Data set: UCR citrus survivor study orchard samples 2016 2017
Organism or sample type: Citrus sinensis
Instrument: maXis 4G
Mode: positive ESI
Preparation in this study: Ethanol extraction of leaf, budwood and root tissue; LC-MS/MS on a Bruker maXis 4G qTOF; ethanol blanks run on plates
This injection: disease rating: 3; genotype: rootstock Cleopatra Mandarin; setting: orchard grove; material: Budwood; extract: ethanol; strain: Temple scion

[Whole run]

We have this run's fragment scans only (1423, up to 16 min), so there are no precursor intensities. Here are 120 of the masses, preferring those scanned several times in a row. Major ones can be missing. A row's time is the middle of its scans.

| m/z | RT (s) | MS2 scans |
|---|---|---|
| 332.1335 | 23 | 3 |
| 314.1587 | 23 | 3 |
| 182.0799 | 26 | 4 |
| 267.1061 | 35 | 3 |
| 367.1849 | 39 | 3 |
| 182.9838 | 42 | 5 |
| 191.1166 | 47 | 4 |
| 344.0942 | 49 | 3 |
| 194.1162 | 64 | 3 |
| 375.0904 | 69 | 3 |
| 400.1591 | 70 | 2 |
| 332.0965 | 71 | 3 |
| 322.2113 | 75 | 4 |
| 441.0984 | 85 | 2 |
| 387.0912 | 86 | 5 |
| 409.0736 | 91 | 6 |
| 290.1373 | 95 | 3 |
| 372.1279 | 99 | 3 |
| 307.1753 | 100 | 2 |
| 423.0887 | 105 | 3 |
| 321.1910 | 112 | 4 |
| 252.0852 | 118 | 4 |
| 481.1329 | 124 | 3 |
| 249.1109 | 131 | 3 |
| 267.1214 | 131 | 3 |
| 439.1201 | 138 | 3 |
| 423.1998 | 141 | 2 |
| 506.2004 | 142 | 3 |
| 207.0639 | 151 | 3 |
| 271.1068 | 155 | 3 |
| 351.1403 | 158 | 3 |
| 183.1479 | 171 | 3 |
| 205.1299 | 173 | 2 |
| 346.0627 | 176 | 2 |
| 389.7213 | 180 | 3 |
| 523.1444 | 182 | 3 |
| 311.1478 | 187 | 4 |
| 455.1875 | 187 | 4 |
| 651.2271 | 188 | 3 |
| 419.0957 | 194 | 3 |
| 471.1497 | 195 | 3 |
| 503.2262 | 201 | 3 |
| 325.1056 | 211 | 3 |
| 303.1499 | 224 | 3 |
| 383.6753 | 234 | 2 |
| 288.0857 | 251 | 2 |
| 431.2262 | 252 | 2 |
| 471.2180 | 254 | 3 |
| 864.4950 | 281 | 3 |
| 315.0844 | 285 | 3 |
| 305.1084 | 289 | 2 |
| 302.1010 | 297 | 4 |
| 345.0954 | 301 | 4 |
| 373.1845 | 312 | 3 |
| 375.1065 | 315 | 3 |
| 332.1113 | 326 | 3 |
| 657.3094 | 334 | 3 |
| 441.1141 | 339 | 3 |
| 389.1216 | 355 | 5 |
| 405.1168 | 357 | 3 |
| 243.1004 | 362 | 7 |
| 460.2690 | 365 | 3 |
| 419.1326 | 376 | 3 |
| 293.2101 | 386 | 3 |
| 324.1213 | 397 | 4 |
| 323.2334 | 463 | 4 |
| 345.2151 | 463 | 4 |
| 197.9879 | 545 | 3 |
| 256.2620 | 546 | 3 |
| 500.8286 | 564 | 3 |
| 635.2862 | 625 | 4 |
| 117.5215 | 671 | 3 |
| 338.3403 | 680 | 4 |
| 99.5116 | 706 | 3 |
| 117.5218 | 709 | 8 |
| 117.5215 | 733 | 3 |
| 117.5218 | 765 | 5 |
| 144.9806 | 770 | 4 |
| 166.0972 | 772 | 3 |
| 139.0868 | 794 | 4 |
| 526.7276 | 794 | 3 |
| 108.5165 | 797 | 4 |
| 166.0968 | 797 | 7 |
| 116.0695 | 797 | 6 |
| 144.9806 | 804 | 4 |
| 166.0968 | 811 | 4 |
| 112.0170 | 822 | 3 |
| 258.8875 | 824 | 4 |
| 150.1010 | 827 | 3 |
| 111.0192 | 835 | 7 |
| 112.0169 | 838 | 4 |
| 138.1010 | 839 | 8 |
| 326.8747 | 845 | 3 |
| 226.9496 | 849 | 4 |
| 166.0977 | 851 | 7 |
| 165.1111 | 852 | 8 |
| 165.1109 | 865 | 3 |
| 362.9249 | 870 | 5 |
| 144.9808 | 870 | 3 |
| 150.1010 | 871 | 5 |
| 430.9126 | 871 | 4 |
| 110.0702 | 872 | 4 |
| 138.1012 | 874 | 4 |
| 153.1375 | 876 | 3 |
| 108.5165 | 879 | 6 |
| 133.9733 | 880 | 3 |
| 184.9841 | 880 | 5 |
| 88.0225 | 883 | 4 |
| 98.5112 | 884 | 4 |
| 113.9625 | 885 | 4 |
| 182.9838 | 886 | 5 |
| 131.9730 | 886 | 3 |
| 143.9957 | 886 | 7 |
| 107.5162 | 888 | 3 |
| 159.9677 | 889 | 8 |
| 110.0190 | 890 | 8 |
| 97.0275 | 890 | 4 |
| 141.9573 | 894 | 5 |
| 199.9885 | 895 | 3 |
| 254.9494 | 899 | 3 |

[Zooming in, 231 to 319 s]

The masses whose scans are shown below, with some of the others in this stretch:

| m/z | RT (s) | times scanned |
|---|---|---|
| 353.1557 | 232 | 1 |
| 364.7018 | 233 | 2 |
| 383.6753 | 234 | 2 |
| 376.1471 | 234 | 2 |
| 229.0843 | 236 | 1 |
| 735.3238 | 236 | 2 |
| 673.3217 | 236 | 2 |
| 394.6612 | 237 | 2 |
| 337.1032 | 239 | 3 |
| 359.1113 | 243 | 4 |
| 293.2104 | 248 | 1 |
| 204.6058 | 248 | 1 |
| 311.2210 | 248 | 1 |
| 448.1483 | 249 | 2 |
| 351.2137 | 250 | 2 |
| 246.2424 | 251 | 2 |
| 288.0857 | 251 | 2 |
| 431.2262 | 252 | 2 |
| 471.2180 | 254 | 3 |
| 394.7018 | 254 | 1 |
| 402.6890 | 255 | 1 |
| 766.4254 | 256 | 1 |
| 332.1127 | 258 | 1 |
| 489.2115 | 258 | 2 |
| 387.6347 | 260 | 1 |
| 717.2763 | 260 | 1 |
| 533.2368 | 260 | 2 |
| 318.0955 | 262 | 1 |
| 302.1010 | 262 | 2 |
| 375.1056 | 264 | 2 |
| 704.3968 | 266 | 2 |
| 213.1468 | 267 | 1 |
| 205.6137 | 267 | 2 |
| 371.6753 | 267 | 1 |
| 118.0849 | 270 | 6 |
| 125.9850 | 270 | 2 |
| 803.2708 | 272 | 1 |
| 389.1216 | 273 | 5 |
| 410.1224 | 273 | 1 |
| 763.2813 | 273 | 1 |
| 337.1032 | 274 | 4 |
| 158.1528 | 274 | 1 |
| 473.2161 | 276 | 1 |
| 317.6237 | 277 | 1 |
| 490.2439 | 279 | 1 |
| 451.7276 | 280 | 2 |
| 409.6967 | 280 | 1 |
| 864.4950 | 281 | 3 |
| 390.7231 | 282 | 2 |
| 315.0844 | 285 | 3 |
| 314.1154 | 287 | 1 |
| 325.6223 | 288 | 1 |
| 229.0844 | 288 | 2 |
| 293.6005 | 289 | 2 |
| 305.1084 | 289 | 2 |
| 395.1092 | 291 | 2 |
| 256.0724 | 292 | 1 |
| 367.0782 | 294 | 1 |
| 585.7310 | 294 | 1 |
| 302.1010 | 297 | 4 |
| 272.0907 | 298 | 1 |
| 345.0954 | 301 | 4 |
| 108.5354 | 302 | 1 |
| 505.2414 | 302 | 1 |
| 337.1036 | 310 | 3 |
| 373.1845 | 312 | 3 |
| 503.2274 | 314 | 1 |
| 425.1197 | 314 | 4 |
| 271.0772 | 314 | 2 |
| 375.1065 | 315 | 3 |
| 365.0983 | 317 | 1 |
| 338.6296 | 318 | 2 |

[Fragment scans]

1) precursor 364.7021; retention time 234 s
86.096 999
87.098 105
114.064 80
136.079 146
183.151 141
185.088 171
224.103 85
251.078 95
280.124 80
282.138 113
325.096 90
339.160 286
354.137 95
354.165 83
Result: Fragments with one fitting formula: 86.096 C5H12N+. Often a marker: 86.096 (leucine or isoleucine immonium); isomers are possible. Formula: undetermined. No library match.

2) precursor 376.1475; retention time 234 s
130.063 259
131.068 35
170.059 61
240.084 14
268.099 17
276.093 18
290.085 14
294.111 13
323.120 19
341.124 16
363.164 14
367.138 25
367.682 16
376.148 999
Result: Likely formula C18H21N3O6 ([M+H]+, ion C18H22N3O6+). This scan alone may not settle the call. Estimated probability 0.74.
Peak assignments: m/z 376.148 C18H22N3O6+ (precursor); m/z 170.059 C11H8NO+
Possible structures for C18H21N3O6 [M+H]+ (probability): CC(NC(=O)CCC(NC(=O)Cc1c[nH]c2ccccc12)C(=O)O)C(=O)O (in silico) (8%); CCOC(=O)C(NC(=O)C(Cc1c[nH]c2ccccc12)=NO)C(=O)OCC (3%); not listed (89%)

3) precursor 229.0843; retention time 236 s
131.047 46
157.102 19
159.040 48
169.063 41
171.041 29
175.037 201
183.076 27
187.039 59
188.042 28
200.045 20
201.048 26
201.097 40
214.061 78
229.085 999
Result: Ion formula probably C14H13O3+.

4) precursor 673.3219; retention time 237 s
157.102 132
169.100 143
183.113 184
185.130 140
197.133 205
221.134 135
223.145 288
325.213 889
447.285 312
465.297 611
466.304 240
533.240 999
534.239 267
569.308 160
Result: Fragments with one fitting formula: 157.102 C12H13+. Formula: undetermined. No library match.

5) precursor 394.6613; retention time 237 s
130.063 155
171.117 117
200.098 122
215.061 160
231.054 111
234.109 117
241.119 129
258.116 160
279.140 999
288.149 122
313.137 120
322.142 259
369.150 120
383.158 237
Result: Fragments with one fitting formula: 171.117 C13H15+. Formula: undetermined. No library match.

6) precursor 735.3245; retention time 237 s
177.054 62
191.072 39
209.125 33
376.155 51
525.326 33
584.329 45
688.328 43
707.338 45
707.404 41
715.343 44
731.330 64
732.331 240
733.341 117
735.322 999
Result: Ion formula probably C37H44N8NaO7+. This scan alone may not settle the call.

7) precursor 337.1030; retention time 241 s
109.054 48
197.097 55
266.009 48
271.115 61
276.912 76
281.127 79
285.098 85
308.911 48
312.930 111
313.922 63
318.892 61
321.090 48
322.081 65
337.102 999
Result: Ion formula probably C18H18NaO5+. Another ion of the same compound would help confirm this.

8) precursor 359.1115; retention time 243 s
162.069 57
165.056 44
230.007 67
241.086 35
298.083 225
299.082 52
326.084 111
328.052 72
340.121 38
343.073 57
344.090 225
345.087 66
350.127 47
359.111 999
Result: Ion formula probably C19H19O7+.

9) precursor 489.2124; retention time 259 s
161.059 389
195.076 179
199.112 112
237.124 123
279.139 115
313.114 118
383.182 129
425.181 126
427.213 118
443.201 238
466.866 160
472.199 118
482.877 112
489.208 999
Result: Ion formula probably C26H33O9+. This scan alone may not settle the call.

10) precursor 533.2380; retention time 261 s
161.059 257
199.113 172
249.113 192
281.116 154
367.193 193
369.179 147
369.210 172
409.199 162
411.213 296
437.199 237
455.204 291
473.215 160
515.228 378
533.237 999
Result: Ion formula probably C28H37O10+. Estimated probability 0.60.
Peak assignments: m/z 533.237 C28H37O10+ (precursor); m/z 515.228 C28H35O9+ (H2O lost); m/z 473.215 C26H33O8+ (C2H4O2 lost); m/z 455.204 C26H31O7+ (C2H6O3 lost); m/z 437.199 C26H29O6+; m/z 411.213 C25H31O5+; m/z 409.199 C25H29O5+; m/z 367.193 C16H31O9+; m/z 281.116 C18H17O3+; m/z 249.113 C14H17O4+; m/z 199.113 C14H15O+; m/z 161.059 C10H9O2+

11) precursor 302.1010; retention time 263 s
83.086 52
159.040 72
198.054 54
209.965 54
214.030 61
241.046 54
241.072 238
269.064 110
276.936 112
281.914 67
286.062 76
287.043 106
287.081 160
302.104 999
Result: The ion is C16H16NO5+. This scan alone may not settle the call.

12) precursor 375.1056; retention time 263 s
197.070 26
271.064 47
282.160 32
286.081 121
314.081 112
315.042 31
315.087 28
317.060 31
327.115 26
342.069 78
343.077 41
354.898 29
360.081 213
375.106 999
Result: The ion is C19H19O8+. This scan alone may not settle the call.

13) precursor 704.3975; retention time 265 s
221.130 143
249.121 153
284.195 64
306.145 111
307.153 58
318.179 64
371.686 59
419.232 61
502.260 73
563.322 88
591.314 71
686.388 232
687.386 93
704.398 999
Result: Likely formula C34H53N7O9 ([M+H]+, ion C34H54N7O9+). This scan alone may not settle the call. Estimated probability 0.82.
Peak assignments: m/z 704.398 C34H54N7O9+ (precursor); m/z 686.388 C34H52N7O8+ (H2O lost); m/z 419.232 C26H31N2O3+; m/z 221.130 C12H17N2O2+

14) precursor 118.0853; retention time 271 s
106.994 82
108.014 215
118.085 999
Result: The ion is C5H12NO2+. This scan alone may not settle the call.

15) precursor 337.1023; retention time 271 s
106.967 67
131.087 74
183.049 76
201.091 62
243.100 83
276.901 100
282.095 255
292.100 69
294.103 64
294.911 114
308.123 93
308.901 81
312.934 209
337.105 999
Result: Ion formula probably C18H18NaO5+. Another ion of the same compound would help confirm this.

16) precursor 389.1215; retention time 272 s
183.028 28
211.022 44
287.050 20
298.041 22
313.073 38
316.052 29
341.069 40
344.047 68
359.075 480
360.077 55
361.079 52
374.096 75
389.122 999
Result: Likely formula C20H20O8 ([M+H]+, ion C20H21O8+). This scan alone may not settle the call. Estimated probability 0.78.
Peak assignments: m/z 389.122 C20H21O8+ (precursor); m/z 359.075 C18H15O8+ (C2H6 lost); m/z 313.073 C17H13O6+ (C3H8O2 lost); m/z 211.022 C9H7O6+; m/z 183.028 C8H7O5+

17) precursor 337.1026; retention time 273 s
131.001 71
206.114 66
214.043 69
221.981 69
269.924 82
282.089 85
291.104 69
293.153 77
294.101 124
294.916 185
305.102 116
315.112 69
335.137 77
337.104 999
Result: Ion formula probably C18H18NaO5+. Another ion of the same compound would help confirm this.

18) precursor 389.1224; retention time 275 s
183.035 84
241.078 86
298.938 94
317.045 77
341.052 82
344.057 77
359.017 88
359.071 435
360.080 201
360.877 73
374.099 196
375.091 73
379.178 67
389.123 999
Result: The ion is C20H21O8+. This scan alone may not settle the call.

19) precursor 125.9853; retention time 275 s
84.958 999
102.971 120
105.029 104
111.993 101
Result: Reads as calcium adduct ion (CaC3H4NO2+). Estimated probability 0.85.

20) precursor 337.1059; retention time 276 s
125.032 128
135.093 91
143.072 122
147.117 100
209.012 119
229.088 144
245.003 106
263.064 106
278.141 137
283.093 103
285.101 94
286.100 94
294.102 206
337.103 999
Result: Ion formula probably C18H18NaO5+. Another ion of the same compound would help confirm this.

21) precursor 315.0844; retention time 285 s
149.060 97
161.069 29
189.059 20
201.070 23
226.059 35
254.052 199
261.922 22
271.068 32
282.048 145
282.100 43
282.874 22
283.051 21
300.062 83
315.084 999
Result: Ion formula probably C17H15O6+.

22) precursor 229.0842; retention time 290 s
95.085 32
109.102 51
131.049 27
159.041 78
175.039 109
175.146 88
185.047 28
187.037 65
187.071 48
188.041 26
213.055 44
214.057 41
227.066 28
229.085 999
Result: Ion formula probably C14H13O3+.

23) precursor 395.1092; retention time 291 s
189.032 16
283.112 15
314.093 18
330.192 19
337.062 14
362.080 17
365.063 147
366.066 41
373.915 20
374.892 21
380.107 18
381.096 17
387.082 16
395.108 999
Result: Ion formula probably C20H20NaO7+. Estimated probability 0.88.
Peak assignments: m/z 395.108 C20H20NaO7+ (precursor); m/z 381.096 C19H18NaO7+ (CH2 lost); m/z 365.063 C18H14NaO7+ (C2H6 lost)

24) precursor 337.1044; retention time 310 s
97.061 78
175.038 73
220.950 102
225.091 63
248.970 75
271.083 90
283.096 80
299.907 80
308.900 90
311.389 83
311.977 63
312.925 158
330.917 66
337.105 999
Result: The ion is C18H18NaO5+. Another ion of the same compound would help confirm this.

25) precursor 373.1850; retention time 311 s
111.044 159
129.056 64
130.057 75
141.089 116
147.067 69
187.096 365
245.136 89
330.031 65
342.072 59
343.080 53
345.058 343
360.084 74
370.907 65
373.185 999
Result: The ion is C18H29O8+. This scan alone may not settle the call.

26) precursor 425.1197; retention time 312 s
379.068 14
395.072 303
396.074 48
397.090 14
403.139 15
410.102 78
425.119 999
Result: Likely formula C21H22O8 ([M+Na]+, ion C21H22NaO8+). This scan alone may not settle the call. Estimated probability 0.82.
Peak assignments: m/z 425.119 C21H22NaO8+ (precursor); m/z 397.090 C19H18NaO8+ (C2H4 lost); m/z 395.072 C19H16NaO8+ (C2H6 lost)

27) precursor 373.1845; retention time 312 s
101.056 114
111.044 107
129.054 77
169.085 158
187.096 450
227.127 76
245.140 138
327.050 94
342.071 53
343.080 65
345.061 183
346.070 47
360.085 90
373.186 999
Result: Ion formula probably C18H29O8+. Estimated probability 0.53.
Peak assignments: m/z 373.186 C18H29O8+ (precursor); m/z 245.140 C12H21O5+; m/z 227.127 C12H19O4+; m/z 187.096 C9H15O4+; m/z 169.085 C9H13O3+; m/z 129.054 C6H9O3+; m/z 111.044 C6H7O2+

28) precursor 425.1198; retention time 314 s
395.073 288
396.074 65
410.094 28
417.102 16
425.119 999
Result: Likely formula C21H22O8 ([M+Na]+, ion C21H22NaO8+). This scan alone may not settle the call. Estimated probability 0.82.
Peak assignments: m/z 425.119 C21H22NaO8+ (precursor); m/z 395.073 C19H16NaO8+ (C2H6 lost)

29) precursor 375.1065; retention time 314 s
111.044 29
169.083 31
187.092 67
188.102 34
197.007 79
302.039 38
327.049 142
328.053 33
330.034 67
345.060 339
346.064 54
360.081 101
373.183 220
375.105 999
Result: Likely formula C19H18O8 ([M+H]+, ion C19H19O8+). This scan alone may not settle the call. Estimated probability 0.83.
Peak assignments: m/z 375.105 C19H19O8+ (precursor); m/z 345.060 C17H13O8+ (C2H6 lost); m/z 327.049 C17H11O7+; m/z 197.007 C8H5O6+; m/z 111.044 C6H7O2+

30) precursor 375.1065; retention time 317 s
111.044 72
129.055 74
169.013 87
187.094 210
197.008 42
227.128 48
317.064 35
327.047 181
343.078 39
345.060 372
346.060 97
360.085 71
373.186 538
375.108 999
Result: Likely formula C19H18O8 ([M+H]+, ion C19H19O8+). Estimated probability 0.96. Class: Flavonoids.
Peak assignments: m/z 375.108 C19H19O8+ (precursor); m/z 345.060 C17H13O8+ (C2H6 lost); m/z 343.078 C18H15O7+ (CH4O lost); m/z 327.047 C17H11O7+; m/z 317.064 C16H13O7+ (C3H6O lost); m/z 197.008 C8H5O6+; m/z 169.013 C7H5O5+; m/z 129.055 C6H9O3+; m/z 111.044 C6H7O2+

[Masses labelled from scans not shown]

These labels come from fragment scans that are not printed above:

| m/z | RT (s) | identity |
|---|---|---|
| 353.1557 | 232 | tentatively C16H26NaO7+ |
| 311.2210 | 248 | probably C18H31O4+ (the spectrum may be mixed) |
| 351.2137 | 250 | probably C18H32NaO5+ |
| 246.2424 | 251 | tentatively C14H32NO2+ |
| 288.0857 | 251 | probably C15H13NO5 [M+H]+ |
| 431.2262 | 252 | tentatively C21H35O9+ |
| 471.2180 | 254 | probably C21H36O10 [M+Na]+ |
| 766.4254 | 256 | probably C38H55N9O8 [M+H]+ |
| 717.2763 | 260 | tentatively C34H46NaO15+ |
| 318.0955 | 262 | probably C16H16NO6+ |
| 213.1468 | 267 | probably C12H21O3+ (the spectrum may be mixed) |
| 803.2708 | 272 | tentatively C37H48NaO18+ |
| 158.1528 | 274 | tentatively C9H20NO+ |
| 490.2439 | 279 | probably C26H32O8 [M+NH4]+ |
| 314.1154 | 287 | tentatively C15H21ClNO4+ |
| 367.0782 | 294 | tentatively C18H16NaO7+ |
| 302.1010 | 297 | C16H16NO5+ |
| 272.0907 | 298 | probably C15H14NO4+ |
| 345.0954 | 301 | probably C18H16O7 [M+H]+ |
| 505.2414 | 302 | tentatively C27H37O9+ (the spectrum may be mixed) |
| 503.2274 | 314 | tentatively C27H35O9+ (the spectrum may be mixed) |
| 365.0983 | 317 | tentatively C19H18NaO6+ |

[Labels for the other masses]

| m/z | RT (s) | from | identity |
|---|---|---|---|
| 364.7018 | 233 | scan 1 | unknown |
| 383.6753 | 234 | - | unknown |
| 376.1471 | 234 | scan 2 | probably C18H21N3O6 [M+H]+ |
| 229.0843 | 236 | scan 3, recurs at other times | tentatively C14H13O3+ (perhaps background, or a peak's tail) |
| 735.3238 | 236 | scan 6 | tentatively C37H44N8NaO7+ |
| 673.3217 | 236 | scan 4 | unknown |
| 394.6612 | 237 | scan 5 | unknown |
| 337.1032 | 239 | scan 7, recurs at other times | tentatively C18H18NaO5+ (perhaps background, or a peak's tail) |
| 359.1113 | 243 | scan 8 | tentatively C19H19O7+ |
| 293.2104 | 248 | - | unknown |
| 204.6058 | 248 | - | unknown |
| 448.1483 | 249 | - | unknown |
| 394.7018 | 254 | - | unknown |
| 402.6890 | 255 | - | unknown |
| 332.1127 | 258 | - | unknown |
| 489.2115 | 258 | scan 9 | tentatively C26H33O9+ |
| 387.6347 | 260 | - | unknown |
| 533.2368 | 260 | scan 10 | tentatively C28H37O10+ |
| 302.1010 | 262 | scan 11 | probably C16H16NO5+ |
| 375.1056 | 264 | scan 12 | probably C19H19O8+ |
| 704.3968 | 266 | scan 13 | probably C34H53N7O9 [M+H]+ |
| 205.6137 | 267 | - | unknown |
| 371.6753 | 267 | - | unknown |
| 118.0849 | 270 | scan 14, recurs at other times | probably C5H12NO2+ (perhaps background, or a peak's tail) |
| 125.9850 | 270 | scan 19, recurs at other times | probably a calcium adduct ion (perhaps background, or a peak's tail) |
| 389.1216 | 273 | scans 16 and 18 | probably C20H20O8 [M+H]+ |
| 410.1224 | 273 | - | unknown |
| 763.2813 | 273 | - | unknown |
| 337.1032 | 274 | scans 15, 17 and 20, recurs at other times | tentatively C18H18NaO5+ (perhaps background, or a peak's tail) |
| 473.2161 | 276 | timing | probably [M+H]+ of the molecule that gives 490.2439 (C26H32O8) |
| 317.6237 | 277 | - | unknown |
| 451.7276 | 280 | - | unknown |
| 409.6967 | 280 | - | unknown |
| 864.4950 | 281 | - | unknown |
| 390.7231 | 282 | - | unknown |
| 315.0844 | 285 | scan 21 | tentatively C17H15O6+ |
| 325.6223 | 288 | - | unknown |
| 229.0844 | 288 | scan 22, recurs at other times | tentatively C14H13O3+ (perhaps background, or a peak's tail) |
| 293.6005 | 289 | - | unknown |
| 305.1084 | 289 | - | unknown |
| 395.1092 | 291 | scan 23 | tentatively C20H20NaO7+ |
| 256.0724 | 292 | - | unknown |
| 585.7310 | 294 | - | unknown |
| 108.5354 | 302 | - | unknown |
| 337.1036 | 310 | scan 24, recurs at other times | probably C18H18NaO5+ (perhaps background, or a peak's tail) |
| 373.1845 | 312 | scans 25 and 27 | probably C18H29O8+ |
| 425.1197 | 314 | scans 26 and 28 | probably C21H22O8 [M+Na]+ |
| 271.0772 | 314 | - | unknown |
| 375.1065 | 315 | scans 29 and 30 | probably C19H18O8 [M+H]+ |
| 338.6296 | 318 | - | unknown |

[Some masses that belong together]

- At 279 s, 2 masses probably come from one molecule, C26H32O8: 490.2439 [M+NH4]+ and 473.2161 [M+H]+.